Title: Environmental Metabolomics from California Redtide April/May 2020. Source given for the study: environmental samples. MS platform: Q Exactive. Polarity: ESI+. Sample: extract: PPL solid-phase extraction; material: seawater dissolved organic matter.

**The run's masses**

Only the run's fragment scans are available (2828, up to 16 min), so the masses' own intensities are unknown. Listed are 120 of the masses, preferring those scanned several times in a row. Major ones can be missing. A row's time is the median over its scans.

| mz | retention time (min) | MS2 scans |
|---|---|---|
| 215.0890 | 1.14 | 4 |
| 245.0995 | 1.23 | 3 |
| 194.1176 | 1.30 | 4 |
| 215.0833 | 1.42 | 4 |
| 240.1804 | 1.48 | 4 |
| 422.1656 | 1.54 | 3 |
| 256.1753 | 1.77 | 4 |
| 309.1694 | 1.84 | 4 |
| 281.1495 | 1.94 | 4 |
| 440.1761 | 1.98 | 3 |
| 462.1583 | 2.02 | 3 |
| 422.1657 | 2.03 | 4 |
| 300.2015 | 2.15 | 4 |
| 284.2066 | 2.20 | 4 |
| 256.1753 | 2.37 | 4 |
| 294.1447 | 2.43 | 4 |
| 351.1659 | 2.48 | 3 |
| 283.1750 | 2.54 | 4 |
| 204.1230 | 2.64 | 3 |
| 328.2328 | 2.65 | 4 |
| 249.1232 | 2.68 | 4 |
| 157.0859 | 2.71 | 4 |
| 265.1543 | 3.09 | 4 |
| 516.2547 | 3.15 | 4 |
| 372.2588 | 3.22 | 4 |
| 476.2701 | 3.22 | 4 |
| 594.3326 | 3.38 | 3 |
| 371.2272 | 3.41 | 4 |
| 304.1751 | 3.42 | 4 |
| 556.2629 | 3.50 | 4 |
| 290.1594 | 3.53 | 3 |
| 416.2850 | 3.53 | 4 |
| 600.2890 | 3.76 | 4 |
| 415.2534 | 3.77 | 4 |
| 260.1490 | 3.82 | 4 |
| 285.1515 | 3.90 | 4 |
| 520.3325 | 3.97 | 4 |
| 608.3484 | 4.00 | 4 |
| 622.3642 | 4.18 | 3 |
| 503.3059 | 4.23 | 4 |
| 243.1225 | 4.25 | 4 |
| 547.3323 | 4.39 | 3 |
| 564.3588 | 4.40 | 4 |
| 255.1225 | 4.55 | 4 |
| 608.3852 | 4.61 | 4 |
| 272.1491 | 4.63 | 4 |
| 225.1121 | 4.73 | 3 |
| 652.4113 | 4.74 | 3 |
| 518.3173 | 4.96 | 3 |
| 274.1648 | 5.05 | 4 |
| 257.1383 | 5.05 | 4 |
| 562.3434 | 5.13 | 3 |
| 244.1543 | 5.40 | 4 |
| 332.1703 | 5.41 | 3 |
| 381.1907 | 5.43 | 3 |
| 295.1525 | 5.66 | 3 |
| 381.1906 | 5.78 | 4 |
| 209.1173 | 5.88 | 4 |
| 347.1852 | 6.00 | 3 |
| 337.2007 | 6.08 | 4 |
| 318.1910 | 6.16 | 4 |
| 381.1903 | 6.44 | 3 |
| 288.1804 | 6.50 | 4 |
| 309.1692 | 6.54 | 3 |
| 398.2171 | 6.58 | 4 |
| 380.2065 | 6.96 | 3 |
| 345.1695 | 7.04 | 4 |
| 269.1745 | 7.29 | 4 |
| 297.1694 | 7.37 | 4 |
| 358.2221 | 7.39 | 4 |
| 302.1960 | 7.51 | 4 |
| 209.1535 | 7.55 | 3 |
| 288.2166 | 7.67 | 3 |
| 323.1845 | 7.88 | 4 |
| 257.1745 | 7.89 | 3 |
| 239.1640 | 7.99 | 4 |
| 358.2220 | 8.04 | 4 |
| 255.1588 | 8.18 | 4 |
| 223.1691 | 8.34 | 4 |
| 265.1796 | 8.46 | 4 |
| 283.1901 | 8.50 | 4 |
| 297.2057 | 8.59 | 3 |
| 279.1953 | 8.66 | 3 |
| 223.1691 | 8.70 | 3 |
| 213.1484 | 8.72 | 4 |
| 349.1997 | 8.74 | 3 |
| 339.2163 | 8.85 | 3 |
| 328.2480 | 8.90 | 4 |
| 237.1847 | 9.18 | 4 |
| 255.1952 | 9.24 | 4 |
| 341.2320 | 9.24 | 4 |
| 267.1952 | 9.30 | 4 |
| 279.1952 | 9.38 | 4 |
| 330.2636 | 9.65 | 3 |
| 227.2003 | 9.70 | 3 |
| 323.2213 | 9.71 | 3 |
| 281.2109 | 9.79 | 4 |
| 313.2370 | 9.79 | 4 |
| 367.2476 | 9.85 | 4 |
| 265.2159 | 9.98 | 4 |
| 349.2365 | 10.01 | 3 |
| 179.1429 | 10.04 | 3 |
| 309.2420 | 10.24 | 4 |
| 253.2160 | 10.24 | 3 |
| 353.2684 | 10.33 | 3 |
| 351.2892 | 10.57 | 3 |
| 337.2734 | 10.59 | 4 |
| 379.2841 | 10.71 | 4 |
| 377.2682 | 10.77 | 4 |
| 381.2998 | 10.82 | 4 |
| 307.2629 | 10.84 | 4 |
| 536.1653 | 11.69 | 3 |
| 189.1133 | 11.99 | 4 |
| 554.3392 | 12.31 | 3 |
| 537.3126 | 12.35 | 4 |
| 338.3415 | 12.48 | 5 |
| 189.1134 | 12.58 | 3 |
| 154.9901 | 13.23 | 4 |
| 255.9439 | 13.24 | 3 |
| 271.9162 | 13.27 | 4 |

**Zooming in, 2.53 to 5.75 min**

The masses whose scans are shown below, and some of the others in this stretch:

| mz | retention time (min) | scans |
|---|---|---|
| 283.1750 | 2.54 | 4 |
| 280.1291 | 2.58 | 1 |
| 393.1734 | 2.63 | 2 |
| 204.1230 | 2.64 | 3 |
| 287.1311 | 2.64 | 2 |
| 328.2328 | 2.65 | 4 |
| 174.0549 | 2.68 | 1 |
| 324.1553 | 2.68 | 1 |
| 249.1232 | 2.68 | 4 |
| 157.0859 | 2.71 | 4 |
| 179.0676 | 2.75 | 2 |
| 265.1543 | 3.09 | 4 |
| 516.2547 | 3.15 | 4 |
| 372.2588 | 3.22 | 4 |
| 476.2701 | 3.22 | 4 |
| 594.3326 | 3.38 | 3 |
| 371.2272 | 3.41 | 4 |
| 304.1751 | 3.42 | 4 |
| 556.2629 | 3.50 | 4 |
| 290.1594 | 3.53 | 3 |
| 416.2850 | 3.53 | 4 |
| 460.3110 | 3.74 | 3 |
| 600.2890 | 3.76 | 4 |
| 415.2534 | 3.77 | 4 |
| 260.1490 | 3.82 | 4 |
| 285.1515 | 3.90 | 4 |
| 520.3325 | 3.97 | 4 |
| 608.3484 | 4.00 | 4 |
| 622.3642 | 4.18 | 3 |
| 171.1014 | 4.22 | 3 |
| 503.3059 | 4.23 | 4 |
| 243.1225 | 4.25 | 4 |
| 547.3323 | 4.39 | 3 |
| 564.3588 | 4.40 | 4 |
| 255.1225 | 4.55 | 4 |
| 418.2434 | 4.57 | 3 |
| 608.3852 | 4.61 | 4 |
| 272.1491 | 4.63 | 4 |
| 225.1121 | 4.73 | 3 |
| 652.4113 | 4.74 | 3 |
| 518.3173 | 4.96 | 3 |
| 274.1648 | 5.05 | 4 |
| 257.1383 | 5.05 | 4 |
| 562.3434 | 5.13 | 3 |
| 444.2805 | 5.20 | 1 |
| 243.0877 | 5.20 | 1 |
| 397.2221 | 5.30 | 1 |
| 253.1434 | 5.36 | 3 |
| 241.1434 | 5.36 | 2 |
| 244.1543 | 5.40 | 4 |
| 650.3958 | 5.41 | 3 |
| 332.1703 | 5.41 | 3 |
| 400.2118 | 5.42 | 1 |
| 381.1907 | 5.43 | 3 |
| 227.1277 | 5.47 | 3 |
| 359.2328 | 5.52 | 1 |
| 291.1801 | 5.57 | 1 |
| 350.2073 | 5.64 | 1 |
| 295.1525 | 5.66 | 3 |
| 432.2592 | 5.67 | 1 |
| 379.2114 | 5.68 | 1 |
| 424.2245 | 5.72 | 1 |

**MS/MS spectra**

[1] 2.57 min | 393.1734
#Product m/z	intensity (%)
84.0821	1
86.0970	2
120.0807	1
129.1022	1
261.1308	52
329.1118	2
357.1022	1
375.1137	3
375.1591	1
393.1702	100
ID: Formula candidates: C16H26N4NaO6+ 0.12. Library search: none.

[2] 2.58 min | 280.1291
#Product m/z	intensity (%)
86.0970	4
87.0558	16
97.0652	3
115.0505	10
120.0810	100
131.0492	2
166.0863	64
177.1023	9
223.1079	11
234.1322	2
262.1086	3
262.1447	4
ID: Likely Gly-Gly-Phe, NCC(=O)NCC(=O)NC(Cc1ccccc1)C(=O)O or a close isomer (C13H17N3O4, [M+H]+).
Fragment ions: 223.1079: C11H15N2O3+; 177.1023: C10H13N2O+; 166.0863: C9H12NO2+; 120.0810: C8H10N+; 115.0505: C4H7N2O2+; 87.0558: C3H7N2O+

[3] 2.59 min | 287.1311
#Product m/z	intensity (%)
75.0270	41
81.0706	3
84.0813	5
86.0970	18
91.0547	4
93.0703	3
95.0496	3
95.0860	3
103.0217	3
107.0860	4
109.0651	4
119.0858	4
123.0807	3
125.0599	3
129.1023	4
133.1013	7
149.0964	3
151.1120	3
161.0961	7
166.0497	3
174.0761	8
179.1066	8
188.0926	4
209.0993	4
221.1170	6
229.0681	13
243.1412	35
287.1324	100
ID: Losses from the precursor: CO2 to 243.1412. Low-mass fragments fit 151.1120 C10H15O+, 129.1023 C6H13N2O+, 125.0599 C7H9O2+, 119.0858 C9H11+, 109.0651 C7H9O+, 107.0860 C8H11+, 95.0860 C7H11+, 95.0496 C6H7O+, 93.0703 C7H9+, 91.0547 C7H7+, 86.0970 C5H12N+, 84.0813 C5H10N+, 81.0706 C6H9+. Formula: undetermined. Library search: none.

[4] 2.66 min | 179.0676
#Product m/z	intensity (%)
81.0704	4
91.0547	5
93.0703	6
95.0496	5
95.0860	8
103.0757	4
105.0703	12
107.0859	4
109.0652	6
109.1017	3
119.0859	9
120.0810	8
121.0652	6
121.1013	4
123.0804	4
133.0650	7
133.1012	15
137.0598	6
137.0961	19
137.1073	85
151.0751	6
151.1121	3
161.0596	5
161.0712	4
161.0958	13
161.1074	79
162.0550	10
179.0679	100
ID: Best ion formula, uncertain: C8H12NaO3+. This scan alone may not settle the call. Much of the strong signal is not assigned to this ion.

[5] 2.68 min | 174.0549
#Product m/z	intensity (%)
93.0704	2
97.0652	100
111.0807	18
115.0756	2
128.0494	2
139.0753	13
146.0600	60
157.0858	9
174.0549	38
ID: C10H8NO2+; most likely C10H7NO2 as [M+H]+. No structure assigned. Much of the strong signal is not assigned to this ion.

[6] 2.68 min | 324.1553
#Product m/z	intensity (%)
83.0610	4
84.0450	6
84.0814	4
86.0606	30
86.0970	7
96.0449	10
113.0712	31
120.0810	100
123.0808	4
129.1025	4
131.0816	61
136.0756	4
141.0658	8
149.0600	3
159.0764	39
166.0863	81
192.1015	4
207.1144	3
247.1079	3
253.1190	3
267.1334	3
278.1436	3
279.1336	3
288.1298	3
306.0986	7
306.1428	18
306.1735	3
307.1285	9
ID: Likely Ala-Ser-Phe, CC(N)C(=O)NC(CO)C(=O)NC(Cc1ccccc1)C(=O)O or a close isomer (C15H21N3O5, [M+H]+). Likely class: Polypeptides.
Fragment ions: 192.1015: C11H14NO2+; 166.0863: C9H12NO2+; 159.0764: C6H11N2O3+; 141.0658: C6H9N2O2+; 131.0816: C5H11N2O2+; 129.1025: C6H13N2O+; 120.0810: C8H10N+; 113.0712: C5H9N2O+; 96.0449: C5H6NO+; 86.0970: C5H12N+; 86.0606: C4H8NO+; 84.0814: C5H10N+; 84.0450: C4H6NO+; 83.0610: C4H7N2+

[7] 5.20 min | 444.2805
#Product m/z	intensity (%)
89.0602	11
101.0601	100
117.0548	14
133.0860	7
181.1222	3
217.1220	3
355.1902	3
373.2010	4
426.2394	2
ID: Tentatively CCOC(=O)CCOCCOCCOCCOCCOCCOCCOCCO (C19H38O10, [M+NH4]+).
Candidates for C19H38O10 [M+NH4]+, with the chance of each: CCOC(=O)CCOCCOCCOCCOCCOCCOCCOCCO: 0.51; OCCOCCOCCOCCOCCOCCOCCOCCOCC1CO1: 0.04; CCOCCOCCOCCOCCOCCOCCOCCOCC(=O)OC: 0.04; something else: 0.41
Fragment ions: 117.0548: C5H9O3+; 101.0601: C5H9O2+; 89.0602: C4H9O2+

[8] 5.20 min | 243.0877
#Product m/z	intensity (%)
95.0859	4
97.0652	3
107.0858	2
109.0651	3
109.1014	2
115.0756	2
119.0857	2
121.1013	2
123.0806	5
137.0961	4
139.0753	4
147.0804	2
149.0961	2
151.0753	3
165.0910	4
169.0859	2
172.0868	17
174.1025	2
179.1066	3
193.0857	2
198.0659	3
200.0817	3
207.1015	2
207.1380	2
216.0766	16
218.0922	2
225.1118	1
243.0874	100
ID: Likely lumichrome, Cc1cc2nc3[nH]c(=O)[nH]c(=O)c3nc2cc1C or a close isomer (C12H10N4O2, [M+H]+).

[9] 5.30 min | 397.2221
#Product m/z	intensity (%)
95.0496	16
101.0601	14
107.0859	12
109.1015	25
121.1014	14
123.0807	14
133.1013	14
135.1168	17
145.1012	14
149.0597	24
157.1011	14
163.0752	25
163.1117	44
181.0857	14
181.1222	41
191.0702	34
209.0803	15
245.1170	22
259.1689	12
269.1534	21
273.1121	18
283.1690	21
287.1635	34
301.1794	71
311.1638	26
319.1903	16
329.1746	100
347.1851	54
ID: C21H33O7+; most likely C21H32O7 as [M+H]+. No structure assigned.
Fragment ions: 347.1851: C20H27O5+; 329.1746: C20H25O4+; 319.1903: C19H27O4+; 283.1690: C19H23O2+; 269.1534: C18H21O2+; 191.0702: C11H11O3+; 181.1222: C11H17O2+; 181.0857: C10H13O3+; 163.1117: C11H15O+; 163.0752: C10H11O2+; 157.1011: C12H13+; 149.0597: C9H9O2+; 145.1012: C11H13+; 109.1015: C8H13+; 107.0859: C8H11+; 101.0601: C5H9O2+; 95.0496: C6H7O+

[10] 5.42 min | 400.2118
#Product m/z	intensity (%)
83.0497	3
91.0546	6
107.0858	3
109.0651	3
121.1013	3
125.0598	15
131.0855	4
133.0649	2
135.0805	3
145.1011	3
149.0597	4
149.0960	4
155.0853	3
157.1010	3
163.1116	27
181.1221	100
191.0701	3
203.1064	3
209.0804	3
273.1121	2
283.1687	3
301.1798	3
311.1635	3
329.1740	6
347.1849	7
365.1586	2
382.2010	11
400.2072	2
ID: Tentatively CC1CCC2C(C)C(OC(C#N)c3ccccc3)OC3OC4(C)CCC1C32OO4 or a related isomer (C23H29NO5, [M+H]+).
Candidates for C23H29NO5 [M+H]+, with the chance of each: CC1CCC2C(C)C(OC(C#N)c3ccccc3)OC3OC4(C)CCC1C32OO4: 0.32; CC1=C(C(=O)NCc2ccccc2)OC2OC3(C)CCC4C(C)CCC1C24OO3: 0.04; something else: 0.64
Fragment ions: 382.2010: C23H28NO4+; 181.1221: C11H17O2+; 163.1116: C11H15O+; 125.0598: C7H9O2+; 91.0546: C7H7+

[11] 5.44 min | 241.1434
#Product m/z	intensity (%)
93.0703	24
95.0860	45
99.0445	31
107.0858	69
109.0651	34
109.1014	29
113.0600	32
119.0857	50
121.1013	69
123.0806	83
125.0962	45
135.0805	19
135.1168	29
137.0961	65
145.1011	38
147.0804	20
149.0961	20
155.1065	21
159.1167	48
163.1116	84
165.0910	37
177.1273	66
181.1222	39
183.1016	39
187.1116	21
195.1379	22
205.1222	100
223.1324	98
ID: C13H21O4+; most likely C13H20O4 as [M+H]+. No structure assigned.
Fragment ions: 205.1222: C13H17O2+; 195.1379: C12H19O2+; 187.1116: C13H15O+; 183.1016: C10H15O3+; 181.1222: C11H17O2+; 177.1273: C12H17O+; 165.0910: C10H13O2+; 163.1116: C11H15O+; 159.1167: C12H15+; 155.1065: C9H15O2+; 147.0804: C10H11O+; 145.1011: C11H13+; 125.0962: C8H13O+; 119.0857: C9H11+; 113.0600: C6H9O2+; 109.1014: C8H13+; 109.0651: C7H9O+; 107.0858: C8H11+; 99.0445: C5H7O2+; 95.0860: C7H11+; 93.0703: C7H9+

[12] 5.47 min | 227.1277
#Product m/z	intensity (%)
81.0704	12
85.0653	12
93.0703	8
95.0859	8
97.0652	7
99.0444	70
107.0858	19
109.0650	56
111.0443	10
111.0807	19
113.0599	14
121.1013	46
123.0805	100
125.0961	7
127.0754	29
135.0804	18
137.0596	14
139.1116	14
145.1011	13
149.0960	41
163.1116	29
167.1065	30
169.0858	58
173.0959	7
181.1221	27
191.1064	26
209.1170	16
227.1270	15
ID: C12H19O4+; most likely C12H18O4 as [M+H]+. No structure assigned.
Fragment ions: 227.1270: C12H19O4+ precursor; 209.1170: C12H17O3+; 191.1064: C12H15O2+; 181.1221: C11H17O2+; 173.0959: C12H13O+; 169.0858: C9H13O3+; 167.1065: C10H15O2+; 163.1116: C11H15O+; 145.1011: C11H13+; 139.1116: C9H15O+; 137.0596: C8H9O2+; 127.0754: C7H11O2+; 125.0961: C8H13O+; 113.0599: C6H9O2+; 111.0807: C7H11O+; 111.0443: C6H7O2+; 109.0650: C7H9O+; 107.0858: C8H11+; 99.0444: C5H7O2+; 97.0652: C6H9O+; 95.0859: C7H11+; 93.0703: C7H9+; 85.0653: C5H9O+; 81.0704: C6H9+

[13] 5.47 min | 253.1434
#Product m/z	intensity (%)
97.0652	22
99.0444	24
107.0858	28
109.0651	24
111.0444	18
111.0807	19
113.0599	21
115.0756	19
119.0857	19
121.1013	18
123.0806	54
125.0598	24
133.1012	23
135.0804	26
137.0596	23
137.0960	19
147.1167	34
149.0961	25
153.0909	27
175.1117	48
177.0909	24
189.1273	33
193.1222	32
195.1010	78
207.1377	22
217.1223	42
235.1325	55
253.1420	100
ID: Losses from the precursor: H2O to 235.1325, 2 H2O to 217.1223, C2H4O2 to 193.1222, CH2O2 + H2O to 189.1273. Low-mass fragments fit 125.0598 C7H9O2+, 119.0857 C9H11+, 115.0756 C6H11O2+, 113.0599 C6H9O2+, 111.0807 C7H11O+, 111.0444 C6H7O2+, 109.0651 C7H9O+, 107.0858 C8H11+, 99.0444 C5H7O2+, 97.0652 C6H9O+. Formula: undetermined. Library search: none.

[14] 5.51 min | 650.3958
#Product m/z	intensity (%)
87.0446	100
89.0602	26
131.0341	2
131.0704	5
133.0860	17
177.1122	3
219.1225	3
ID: Likely CC(=O)OCCOCCOCCOCCOCCOCCOCCOCCOCCOCCOCCOCCOCCO (C28H56O15, [M+NH4]+).
Candidates for C28H56O15 [M+NH4]+, with the chance of each: CC(=O)OCCOCCOCCOCCOCCOCCOCCOCCOCCOCCOCCOCCOCCO: 0.75; something else: 0.25
Fragment ions: 131.0704: C6H11O3+; 89.0602: C4H9O2+; 87.0446: C4H7O2+

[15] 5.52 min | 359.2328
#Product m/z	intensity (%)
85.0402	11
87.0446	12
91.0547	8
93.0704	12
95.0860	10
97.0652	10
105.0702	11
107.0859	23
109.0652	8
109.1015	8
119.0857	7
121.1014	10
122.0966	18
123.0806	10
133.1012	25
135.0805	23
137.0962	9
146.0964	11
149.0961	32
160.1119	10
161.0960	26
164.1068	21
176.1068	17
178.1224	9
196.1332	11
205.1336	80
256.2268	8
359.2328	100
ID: C21H31N2O3+; most likely C21H30N2O3 as [M+H]+. No structure assigned.
Fragment ions: 359.2328: C21H31N2O3+ precursor; 205.1336: C12H17N2O+; 196.1332: C11H18NO2+; 178.1224: C11H16NO+; 176.1068: C11H14NO+; 164.1068: C10H14NO+; 161.0960: C11H13O+; 160.1119: C11H14N+; 146.0964: C10H12N+; 122.0966: C8H12N+; 119.0857: C9H11+; 109.1015: C8H13+; 109.0652: C7H9O+; 107.0859: C8H11+; 105.0702: C8H9+; 97.0652: C6H9O+; 95.0860: C7H11+; 93.0704: C7H9+; 91.0547: C7H7+; 87.0446: C4H7O2+; 85.0402: C3H5N2O+

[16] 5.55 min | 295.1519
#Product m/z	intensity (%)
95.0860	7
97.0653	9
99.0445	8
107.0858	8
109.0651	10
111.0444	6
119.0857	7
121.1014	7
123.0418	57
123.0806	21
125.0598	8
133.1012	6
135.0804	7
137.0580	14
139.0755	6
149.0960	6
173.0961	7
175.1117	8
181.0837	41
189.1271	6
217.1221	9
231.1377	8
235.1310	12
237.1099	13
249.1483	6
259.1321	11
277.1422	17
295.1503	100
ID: Losses from the precursor: H2O to 277.1422, 2 H2O to 259.1321, C2H4O2 to 235.1310, CH2O2 + H2O to 231.1377. Low-mass fragments fit 125.0598 C7H9O2+, 119.0857 C9H11+, 111.0444 C6H7O2+, 109.0651 C7H9O+, 107.0858 C8H11+, 99.0445 C5H7O2+, 97.0653 C6H9O+, 95.0860 C7H11+. Formula candidates: C14H24NaO5+ 0.23. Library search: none.

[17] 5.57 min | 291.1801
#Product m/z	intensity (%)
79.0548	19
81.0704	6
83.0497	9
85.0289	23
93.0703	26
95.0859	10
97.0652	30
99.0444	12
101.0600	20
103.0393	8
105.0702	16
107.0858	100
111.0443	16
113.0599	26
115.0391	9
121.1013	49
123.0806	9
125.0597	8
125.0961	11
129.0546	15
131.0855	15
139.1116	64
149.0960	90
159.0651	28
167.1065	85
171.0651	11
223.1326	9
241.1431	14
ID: C14H27O6+; most likely C14H26O6 as [M+H]+. No structure assigned.
Fragment ions: 241.1431: C13H21O4+; 223.1326: C13H19O3+; 159.0651: C7H11O4+; 139.1116: C9H15O+; 131.0855: C10H11+; 129.0546: C6H9O3+; 125.0961: C8H13O+; 125.0597: C7H9O2+; 115.0391: C5H7O3+; 113.0599: C6H9O2+; 111.0443: C6H7O2+; 107.0858: C8H11+; 105.0702: C8H9+; 103.0393: C4H7O3+; 101.0600: C5H9O2+; 99.0444: C5H7O2+; 97.0652: C6H9O+; 95.0859: C7H11+; 93.0703: C7H9+; 85.0289: C4H5O2+; 83.0497: C5H7O+; 81.0704: C6H9+; 79.0548: C6H7+

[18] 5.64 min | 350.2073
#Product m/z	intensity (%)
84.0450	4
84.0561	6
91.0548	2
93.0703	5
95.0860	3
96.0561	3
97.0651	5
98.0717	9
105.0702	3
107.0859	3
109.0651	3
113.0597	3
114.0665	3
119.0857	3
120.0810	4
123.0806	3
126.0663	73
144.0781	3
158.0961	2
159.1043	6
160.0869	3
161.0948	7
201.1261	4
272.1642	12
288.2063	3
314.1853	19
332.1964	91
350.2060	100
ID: Low-mass fragments fit 126.0663 C5H8N3O+, 98.0717 C4H8N3+, 97.0651 C6H9O+, 93.0703 C7H9+, 84.0561 C3H6N3+. Formula: undetermined. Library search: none.

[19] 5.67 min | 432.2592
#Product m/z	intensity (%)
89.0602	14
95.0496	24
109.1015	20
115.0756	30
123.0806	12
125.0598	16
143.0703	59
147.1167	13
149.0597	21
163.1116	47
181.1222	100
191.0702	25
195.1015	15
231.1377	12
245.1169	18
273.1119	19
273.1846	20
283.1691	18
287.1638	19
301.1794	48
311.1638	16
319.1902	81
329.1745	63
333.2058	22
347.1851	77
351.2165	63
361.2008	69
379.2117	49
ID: C21H38NO8+; most likely C21H34O8 as [M+NH4]+. No structure assigned.
Fragment ions: 379.2117: C21H31O6+; 361.2008: C21H29O5+; 351.2165: C20H31O5+; 347.1851: C20H27O5+; 333.2058: C20H29O4+; 319.1902: C19H27O4+; 283.1691: C19H23O2+; 231.1377: C15H19O2+; 195.1015: C11H15O3+; 191.0702: C11H11O3+; 181.1222: C11H17O2+; 163.1116: C11H15O+; 149.0597: C9H9O2+; 143.0703: C7H11O3+; 125.0598: C7H9O2+; 115.0756: C6H11O2+; 109.1015: C8H13+; 95.0496: C6H7O+; 89.0602: C4H9O2+

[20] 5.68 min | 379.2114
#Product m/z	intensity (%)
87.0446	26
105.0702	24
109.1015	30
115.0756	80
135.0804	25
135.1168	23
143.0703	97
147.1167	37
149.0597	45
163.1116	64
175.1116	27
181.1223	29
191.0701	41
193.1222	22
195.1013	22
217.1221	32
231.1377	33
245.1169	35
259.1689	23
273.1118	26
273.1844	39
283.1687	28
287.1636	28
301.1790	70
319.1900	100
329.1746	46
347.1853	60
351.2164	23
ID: Elutes with scan 19, and together they fit one molecule, C21H34O8, as [M+NH4]+ there and [M+H-2H2O]+ here. That would make the ion C21H31O6+.
Fragment ions: 351.2164: C20H31O5+; 347.1853: C20H27O5+; 329.1746: C20H25O4+; 245.1169: C15H17O3+; 231.1377: C15H19O2+; 217.1221: C14H17O2+; 195.1013: C11H15O3+; 193.1222: C12H17O2+; 191.0701: C11H11O3+; 181.1223: C11H17O2+; 175.1116: C12H15O+; 163.1116: C11H15O+; 149.0597: C9H9O2+; 143.0703: C7H11O3+; 115.0756: C6H11O2+; 109.1015: C8H13+; 105.0702: C8H9+; 87.0446: C4H7O2+

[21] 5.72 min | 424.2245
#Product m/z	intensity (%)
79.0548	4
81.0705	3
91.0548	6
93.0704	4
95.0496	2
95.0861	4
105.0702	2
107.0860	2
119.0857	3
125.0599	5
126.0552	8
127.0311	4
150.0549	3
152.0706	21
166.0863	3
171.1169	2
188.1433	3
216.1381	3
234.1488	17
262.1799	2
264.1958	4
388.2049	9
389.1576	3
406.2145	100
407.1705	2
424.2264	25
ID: C23H35ClNO4+; most likely C23H34ClNO4 as [M+H]+. No structure assigned.
Fragment ions: 424.2264: C23H35ClNO4+ precursor; 406.2145: C23H33ClNO3+; 388.2049: C23H31ClNO2+; 234.1488: C14H20NO2+; 152.0706: C8H10NO2+; 126.0552: C6H8NO2+; 125.0599: C7H9O2+; 93.0704: C7H9+; 91.0548: C7H7+

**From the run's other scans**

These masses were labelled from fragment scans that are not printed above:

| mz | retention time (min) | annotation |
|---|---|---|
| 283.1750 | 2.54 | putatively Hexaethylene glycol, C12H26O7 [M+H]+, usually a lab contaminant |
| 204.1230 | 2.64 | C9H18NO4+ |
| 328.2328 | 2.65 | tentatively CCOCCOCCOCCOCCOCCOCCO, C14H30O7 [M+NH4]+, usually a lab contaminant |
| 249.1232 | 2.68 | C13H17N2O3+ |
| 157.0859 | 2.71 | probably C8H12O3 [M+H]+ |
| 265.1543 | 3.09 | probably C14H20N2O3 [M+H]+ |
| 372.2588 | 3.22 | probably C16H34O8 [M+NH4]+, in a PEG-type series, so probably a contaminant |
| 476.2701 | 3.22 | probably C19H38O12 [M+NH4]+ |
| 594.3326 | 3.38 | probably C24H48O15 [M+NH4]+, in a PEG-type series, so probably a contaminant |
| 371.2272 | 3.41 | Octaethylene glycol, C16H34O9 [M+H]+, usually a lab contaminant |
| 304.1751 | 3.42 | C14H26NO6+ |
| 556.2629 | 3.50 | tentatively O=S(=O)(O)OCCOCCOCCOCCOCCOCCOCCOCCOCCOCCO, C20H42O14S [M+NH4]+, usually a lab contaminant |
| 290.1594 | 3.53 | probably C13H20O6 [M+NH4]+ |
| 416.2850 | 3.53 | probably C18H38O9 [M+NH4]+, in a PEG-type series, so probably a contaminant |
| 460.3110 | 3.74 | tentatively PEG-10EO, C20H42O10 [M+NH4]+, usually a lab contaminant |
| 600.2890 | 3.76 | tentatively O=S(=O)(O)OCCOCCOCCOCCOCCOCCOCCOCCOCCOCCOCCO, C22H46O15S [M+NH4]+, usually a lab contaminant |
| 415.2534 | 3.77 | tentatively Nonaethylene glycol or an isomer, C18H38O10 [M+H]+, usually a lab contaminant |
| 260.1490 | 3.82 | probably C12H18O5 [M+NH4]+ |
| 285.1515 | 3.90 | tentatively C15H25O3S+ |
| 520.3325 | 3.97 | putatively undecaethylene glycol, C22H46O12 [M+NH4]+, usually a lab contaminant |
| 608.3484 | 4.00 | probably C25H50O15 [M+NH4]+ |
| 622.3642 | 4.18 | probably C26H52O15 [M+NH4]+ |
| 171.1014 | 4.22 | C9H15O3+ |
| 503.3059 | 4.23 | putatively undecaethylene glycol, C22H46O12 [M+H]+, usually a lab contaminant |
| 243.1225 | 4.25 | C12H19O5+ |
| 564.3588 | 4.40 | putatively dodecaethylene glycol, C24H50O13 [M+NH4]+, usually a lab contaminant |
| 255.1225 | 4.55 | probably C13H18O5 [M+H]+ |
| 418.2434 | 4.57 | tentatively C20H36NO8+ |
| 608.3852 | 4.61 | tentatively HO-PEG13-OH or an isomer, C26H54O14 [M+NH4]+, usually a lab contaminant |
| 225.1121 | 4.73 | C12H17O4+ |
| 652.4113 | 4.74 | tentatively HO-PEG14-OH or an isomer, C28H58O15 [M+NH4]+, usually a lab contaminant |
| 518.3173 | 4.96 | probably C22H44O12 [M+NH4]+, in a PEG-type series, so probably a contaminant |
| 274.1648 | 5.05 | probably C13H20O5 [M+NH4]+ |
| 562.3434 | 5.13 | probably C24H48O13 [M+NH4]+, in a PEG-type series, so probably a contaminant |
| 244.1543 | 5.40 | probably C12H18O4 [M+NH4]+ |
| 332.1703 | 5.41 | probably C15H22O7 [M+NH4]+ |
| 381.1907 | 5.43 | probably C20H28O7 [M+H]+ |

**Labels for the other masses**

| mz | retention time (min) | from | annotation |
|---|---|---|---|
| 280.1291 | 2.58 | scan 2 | likely Gly-Gly-Phe or an isomer, C13H17N3O4 [M+H]+ |
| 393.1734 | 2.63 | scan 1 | unknown |
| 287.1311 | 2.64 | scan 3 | unknown |
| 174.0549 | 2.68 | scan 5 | probably C10H7NO2 [M+H]+ (the spectrum may be mixed) |
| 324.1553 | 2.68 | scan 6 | likely Ala-Ser-Phe or an isomer, C15H21N3O5 [M+H]+ |
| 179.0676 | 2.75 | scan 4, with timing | probably [M+Na]+ of the molecule that gives 157.0859 (C8H12O3) |
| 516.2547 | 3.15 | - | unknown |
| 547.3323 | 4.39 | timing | probably [M+H]+ of the molecule that gives 564.3588 (putatively dodecaethylene glycol), usually a lab contaminant |
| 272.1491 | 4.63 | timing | probably [M+NH4]+ of the molecule that gives 255.1225 (C13H18O5) |
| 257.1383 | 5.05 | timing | probably [M+H]+ of the molecule that gives 274.1648 (C13H20O5) |
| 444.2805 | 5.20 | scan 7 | tentatively CCOC(=O)CCOCCOCCOCCOCCOCCOCCOCCO, C19H38O10 [M+NH4]+, usually a lab contaminant |
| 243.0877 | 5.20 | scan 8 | likely lumichrome or an isomer, C12H10N4O2 [M+H]+ |
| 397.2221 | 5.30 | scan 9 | probably C21H32O7 [M+H]+ |
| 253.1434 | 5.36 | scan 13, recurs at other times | unknown (perhaps background, or a peak's tail) |
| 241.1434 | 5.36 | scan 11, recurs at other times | probably C13H20O4 [M+H]+ (perhaps background, or a peak's tail) |
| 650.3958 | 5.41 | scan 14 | likely CC(=O)OCCOCCOCCOCCOCCOCCOCCOCCOCCOCCOCCOCCOCCO, C28H56O15 [M+NH4]+, usually a lab contaminant |
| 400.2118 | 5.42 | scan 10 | tentatively CC1CCC2C(C)C(OC(C#N)c3ccccc3)OC3OC4(C)CCC1C32OO4 or an isomer, C23H29NO5 [M+H]+ |
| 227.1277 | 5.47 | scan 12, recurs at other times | probably C12H18O4 [M+H]+ (perhaps background, or a peak's tail) |
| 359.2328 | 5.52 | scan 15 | probably C21H30N2O3 [M+H]+ |
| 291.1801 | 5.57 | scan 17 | probably C14H26O6 [M+H]+ |
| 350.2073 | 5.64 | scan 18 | unknown |
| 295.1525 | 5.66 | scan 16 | unknown |
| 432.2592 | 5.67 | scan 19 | probably C21H34O8 [M+NH4]+ |
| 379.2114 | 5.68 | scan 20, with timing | probably [M+H-2H2O]+ of the molecule that gives 432.2592 (C21H34O8) |
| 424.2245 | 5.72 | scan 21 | probably C23H34ClNO4 [M+H]+ |

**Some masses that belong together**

- At 2.71 min, 2 masses probably come from one molecule, C8H12O3: 157.0859 [M+H]+ and 179.0676 [M+Na]+.
- At 4.40 min, 2 masses probably come from one molecule, putatively dodecaethylene glycol (C24H50O13), usually a lab contaminant: 564.3588 [M+NH4]+ and 547.3323 [M+H]+.
- At 4.55 min, 2 masses probably come from one molecule, C13H18O5: 255.1225 [M+H]+ and 272.1491 [M+NH4]+.
- At 5.05 min, 2 masses probably come from one molecule, C13H20O5: 274.1648 [M+NH4]+ and 257.1383 [M+H]+.
- At 5.67 min, 2 masses probably come from one molecule, C21H34O8: 432.2592 [M+NH4]+ and 379.2114 [M+H-2H2O]+.